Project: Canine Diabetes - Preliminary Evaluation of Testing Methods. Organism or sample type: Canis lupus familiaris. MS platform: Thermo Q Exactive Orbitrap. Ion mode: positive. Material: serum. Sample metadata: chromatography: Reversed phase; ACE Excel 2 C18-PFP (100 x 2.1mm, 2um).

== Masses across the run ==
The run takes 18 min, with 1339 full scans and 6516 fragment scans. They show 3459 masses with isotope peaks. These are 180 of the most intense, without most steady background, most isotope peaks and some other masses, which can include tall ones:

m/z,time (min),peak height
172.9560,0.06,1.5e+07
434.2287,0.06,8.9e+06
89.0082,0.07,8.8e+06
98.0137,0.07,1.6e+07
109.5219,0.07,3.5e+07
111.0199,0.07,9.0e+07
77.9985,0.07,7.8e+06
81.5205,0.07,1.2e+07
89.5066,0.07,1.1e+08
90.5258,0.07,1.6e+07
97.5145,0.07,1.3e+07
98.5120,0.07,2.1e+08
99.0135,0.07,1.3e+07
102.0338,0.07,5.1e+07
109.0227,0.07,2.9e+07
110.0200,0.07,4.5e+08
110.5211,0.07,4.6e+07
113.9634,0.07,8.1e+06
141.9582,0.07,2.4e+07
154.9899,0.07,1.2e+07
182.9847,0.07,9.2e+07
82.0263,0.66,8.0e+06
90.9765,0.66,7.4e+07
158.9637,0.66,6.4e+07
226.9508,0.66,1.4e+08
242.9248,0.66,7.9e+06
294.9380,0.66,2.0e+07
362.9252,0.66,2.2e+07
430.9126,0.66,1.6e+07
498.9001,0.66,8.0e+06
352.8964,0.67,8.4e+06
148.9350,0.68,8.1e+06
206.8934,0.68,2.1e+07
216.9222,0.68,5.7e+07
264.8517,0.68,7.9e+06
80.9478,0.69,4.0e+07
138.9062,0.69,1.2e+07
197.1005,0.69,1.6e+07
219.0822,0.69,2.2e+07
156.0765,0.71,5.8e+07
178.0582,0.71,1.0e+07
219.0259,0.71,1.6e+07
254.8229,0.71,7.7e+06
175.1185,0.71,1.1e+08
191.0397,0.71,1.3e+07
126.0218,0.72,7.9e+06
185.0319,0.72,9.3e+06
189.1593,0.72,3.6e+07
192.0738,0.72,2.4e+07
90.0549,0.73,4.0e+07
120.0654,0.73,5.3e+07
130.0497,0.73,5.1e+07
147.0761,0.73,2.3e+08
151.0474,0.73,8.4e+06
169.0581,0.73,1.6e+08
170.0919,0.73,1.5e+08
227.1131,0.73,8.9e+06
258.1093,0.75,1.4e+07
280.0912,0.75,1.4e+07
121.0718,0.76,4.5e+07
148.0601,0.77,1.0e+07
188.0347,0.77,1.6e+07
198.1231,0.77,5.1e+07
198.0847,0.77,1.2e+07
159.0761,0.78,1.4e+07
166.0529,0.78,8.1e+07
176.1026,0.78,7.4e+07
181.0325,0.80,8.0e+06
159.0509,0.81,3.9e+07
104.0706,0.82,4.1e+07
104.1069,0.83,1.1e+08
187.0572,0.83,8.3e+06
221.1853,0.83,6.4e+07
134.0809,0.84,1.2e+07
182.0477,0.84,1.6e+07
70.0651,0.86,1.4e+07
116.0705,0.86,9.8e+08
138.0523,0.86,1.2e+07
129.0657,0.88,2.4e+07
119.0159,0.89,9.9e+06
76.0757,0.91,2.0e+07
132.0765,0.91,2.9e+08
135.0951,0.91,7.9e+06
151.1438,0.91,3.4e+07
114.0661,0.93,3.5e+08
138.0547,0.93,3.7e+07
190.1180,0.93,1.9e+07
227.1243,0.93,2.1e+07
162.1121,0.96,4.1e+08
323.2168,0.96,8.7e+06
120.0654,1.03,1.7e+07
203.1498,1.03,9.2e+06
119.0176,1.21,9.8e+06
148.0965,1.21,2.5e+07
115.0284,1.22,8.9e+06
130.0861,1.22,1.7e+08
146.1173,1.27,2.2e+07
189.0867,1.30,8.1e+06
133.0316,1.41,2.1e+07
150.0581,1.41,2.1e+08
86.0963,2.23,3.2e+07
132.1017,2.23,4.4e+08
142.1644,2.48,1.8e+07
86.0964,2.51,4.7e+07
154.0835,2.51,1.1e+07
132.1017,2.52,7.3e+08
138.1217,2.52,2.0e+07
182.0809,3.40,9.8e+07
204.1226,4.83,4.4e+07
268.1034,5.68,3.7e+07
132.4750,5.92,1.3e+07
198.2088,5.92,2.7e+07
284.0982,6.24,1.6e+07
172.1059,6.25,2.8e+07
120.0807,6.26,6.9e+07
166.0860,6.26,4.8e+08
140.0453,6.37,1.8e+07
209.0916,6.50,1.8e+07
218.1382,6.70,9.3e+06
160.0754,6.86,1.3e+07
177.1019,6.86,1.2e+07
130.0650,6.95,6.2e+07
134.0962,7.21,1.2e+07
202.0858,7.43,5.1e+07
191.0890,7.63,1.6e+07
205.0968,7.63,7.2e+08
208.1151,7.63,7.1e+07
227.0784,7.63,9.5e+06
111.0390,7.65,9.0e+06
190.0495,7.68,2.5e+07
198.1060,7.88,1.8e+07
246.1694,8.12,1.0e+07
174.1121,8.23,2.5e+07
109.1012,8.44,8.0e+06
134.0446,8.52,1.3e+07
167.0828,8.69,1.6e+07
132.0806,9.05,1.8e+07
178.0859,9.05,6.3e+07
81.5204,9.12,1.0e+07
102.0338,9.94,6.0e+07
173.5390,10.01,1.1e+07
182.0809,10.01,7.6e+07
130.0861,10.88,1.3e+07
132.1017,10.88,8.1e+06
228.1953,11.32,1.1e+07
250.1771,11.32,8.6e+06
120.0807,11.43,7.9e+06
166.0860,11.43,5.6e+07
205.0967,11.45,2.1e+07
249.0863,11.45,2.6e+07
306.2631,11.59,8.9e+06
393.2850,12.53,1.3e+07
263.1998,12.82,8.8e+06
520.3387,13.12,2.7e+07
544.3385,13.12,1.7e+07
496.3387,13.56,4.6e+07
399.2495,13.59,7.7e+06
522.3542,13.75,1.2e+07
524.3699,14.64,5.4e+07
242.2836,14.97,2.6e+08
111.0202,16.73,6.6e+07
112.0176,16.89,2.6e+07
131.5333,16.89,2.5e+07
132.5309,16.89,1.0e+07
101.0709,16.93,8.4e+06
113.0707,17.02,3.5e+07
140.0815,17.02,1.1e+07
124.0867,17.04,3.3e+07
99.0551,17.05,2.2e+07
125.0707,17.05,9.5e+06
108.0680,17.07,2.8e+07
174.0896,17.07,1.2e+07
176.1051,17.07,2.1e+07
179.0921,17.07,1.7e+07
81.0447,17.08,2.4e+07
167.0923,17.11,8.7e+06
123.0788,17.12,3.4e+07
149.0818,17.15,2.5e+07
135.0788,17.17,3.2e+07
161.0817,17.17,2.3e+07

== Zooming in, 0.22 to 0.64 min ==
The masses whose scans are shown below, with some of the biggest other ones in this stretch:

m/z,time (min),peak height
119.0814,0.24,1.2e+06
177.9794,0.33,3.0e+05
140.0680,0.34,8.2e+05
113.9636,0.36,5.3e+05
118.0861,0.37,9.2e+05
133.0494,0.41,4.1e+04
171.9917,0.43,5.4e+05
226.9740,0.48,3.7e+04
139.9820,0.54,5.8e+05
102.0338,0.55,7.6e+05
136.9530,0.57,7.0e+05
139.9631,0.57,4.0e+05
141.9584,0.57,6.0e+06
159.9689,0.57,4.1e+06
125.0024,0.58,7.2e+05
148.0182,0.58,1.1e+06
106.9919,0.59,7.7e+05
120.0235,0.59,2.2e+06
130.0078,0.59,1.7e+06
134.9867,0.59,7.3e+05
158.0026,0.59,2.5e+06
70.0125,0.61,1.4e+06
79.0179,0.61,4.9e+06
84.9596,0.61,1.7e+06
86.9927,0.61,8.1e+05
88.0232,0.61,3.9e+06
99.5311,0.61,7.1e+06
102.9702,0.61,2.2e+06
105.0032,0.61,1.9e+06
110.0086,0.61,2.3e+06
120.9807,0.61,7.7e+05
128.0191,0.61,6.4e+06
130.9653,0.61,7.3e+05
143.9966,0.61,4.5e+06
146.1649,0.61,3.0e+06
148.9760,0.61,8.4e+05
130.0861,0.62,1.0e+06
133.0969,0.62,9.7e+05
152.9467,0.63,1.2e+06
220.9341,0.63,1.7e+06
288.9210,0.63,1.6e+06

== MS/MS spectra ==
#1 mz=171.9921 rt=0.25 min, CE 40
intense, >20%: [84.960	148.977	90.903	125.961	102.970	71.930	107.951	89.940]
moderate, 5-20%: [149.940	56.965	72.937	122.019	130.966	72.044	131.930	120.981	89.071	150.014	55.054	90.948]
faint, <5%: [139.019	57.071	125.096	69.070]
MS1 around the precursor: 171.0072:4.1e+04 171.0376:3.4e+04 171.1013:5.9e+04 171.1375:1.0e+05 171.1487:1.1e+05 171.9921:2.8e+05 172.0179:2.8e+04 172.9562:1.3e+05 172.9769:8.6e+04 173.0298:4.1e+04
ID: Reads as inorganic or metal-containing ion. (p = 0.80)

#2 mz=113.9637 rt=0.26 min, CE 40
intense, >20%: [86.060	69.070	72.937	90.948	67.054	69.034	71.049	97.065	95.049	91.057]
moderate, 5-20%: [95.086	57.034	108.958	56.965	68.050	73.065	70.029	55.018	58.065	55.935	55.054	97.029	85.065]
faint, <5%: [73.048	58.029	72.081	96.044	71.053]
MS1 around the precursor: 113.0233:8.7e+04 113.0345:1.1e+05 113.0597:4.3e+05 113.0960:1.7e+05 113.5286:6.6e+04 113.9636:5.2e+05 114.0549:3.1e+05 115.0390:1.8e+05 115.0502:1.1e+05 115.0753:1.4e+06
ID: Probably not a sample metabolite as such: iron adduct ion, FeC2H4NO+. This scan alone may not settle the call. (p = 0.95) The spectrum may be mixed.

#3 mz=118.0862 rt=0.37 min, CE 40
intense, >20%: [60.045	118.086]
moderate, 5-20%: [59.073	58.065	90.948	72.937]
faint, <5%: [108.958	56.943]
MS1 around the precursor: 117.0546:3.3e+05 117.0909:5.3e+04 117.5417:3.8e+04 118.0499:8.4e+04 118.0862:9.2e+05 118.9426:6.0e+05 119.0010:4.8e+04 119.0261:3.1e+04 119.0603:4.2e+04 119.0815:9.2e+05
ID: Ion formula C5H12NO2+; adduct and structure open. (p = 0.98).
Peak formulas, by exact mass:
- 118.086 precursor
- 60.045 C2H6NO+
- 58.065 C3H8N+

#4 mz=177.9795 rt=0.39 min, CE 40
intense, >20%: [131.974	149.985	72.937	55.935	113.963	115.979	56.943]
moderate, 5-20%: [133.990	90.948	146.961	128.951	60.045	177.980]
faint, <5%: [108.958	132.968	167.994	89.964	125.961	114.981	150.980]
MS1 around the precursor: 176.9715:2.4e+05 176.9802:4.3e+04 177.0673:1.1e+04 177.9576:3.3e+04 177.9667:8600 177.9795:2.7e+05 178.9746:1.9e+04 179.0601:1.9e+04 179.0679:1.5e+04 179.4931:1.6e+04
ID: Reads as inorganic or metal-containing ion. (p = 0.80)

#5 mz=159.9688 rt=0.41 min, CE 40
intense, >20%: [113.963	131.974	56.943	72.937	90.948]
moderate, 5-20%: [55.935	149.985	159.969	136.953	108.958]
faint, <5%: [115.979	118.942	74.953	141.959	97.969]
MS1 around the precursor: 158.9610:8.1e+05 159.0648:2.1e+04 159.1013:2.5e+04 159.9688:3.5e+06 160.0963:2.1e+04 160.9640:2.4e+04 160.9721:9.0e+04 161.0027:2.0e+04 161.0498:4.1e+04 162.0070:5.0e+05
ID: Reads as inorganic or metal-containing ion. (p = 0.80)

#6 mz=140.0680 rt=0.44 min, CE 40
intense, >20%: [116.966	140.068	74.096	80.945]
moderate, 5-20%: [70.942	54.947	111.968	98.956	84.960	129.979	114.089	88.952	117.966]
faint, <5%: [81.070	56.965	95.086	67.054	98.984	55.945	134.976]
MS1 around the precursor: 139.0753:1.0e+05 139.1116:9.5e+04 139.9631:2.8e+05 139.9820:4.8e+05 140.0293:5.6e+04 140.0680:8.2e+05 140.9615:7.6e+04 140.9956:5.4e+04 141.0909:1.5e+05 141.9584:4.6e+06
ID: Ion formula C5H11NNaO2+; adduct and structure open. This ion alone may not settle the call. Much of the strong signal is not assigned to this ion. The spectrum may be mixed.

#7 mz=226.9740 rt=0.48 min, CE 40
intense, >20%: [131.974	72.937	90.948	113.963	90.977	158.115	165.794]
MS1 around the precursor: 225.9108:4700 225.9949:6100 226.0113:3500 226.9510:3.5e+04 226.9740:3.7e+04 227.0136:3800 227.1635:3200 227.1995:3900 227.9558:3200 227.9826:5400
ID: Reads as inorganic or metal-containing ion. This scan alone may not settle the call. (p = 0.78) The spectrum may be mixed.

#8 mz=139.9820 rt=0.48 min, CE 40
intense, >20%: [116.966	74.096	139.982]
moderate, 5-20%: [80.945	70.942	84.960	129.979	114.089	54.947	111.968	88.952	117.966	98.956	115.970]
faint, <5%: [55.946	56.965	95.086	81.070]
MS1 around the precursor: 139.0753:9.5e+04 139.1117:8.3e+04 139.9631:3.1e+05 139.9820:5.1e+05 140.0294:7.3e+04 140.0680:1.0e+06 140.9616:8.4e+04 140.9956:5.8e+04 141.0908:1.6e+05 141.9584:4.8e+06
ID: Reads as inorganic or metal-containing ion. This scan alone may not settle the call. (p = 0.78) The spectrum may be mixed.

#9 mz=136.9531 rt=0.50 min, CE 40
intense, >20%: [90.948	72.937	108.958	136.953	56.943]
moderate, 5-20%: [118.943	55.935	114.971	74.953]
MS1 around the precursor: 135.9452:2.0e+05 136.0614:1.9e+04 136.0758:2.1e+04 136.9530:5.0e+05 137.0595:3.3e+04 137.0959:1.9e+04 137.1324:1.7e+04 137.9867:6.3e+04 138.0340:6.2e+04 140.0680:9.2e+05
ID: Reads as inorganic or metal-containing ion. (p = 0.80)

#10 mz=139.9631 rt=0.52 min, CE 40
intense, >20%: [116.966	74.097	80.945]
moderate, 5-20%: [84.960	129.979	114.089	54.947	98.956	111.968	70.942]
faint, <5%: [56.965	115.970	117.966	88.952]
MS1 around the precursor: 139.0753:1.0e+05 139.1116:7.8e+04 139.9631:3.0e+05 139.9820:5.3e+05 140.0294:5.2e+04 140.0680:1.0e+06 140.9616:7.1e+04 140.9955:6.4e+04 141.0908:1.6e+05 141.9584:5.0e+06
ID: Reads as inorganic or metal-containing ion. (p = 0.80) The spectrum may be mixed.

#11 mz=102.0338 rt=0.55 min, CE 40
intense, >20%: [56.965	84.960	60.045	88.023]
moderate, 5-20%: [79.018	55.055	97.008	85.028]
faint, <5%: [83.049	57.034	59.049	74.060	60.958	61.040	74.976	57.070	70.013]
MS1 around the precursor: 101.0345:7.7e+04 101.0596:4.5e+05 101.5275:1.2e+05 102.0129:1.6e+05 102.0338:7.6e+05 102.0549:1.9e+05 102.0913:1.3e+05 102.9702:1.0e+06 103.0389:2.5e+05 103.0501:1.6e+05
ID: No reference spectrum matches. No formula scored well. The spectrum may be mixed.

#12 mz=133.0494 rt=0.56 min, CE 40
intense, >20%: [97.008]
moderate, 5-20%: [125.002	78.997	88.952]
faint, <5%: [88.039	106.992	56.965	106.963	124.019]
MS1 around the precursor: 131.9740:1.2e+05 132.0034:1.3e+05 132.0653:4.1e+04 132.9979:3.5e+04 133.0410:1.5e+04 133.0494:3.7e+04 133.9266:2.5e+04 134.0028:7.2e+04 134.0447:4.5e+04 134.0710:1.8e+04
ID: Best ion formula, uncertain: C5H9O4+. This scan alone may not settle the call. Much of the strong signal is not assigned to this ion. The spectrum may be mixed.

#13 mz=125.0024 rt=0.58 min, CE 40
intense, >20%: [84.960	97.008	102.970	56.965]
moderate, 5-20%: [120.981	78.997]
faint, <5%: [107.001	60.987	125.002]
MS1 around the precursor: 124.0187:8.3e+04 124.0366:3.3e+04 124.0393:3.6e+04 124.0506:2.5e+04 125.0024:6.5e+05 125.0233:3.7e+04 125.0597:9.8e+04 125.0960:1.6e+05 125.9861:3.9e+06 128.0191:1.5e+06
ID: Reads as inorganic or metal-containing ion. (p = 0.80)

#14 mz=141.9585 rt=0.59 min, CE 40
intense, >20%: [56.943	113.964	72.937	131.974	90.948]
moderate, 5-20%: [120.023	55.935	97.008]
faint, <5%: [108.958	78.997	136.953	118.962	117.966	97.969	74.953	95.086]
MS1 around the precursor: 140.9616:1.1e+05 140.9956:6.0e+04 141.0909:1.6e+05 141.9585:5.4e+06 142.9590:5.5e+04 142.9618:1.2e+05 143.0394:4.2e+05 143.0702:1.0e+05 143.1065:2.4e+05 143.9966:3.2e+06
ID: Reads as inorganic or metal-containing ion. (p = 0.80)

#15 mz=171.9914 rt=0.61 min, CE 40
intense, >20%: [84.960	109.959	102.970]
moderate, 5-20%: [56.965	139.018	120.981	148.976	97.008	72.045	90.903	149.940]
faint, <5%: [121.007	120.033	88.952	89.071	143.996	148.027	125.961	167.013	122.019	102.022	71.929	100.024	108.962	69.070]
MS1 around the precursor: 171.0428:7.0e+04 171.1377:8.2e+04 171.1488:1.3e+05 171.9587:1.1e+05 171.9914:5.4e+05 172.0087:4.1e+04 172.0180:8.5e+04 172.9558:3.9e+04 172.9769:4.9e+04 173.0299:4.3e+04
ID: Reads as inorganic or metal-containing ion. (p = 0.80)

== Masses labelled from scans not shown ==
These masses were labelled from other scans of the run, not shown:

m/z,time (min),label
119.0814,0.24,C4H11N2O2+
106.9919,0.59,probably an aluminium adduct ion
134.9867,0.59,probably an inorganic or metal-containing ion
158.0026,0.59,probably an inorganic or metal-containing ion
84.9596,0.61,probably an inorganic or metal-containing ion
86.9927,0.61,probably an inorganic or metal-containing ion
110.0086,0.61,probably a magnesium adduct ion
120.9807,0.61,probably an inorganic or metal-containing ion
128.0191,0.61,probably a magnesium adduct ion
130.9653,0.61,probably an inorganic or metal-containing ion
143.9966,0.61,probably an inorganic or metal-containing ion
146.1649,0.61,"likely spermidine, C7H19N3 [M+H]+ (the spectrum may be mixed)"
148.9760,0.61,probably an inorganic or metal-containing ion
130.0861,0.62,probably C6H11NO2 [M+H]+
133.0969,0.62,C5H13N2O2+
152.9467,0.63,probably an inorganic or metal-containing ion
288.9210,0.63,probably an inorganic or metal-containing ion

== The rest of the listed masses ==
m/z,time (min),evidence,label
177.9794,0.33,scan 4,probably an inorganic or metal-containing ion
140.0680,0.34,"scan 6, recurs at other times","probably C5H11NNaO2+ (the spectrum may be mixed) (perhaps background, or a peak's tail)"
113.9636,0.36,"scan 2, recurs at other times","probably an iron adduct ion (perhaps background, or a peak's tail)"
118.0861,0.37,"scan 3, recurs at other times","C5H12NO2+ (perhaps background, or a peak's tail)"
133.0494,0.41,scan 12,tentatively C5H9O4+ (the spectrum may be mixed)
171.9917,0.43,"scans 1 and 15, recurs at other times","probably an inorganic or metal-containing ion (perhaps background, or a peak's tail)"
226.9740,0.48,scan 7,probably an inorganic or metal-containing ion
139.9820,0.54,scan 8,probably an inorganic or metal-containing ion
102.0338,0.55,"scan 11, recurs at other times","no label (perhaps background, or a peak's tail)"
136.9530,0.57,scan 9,probably an inorganic or metal-containing ion
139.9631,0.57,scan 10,probably an inorganic or metal-containing ion
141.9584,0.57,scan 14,probably an inorganic or metal-containing ion
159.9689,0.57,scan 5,probably an inorganic or metal-containing ion
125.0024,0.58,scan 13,probably an inorganic or metal-containing ion
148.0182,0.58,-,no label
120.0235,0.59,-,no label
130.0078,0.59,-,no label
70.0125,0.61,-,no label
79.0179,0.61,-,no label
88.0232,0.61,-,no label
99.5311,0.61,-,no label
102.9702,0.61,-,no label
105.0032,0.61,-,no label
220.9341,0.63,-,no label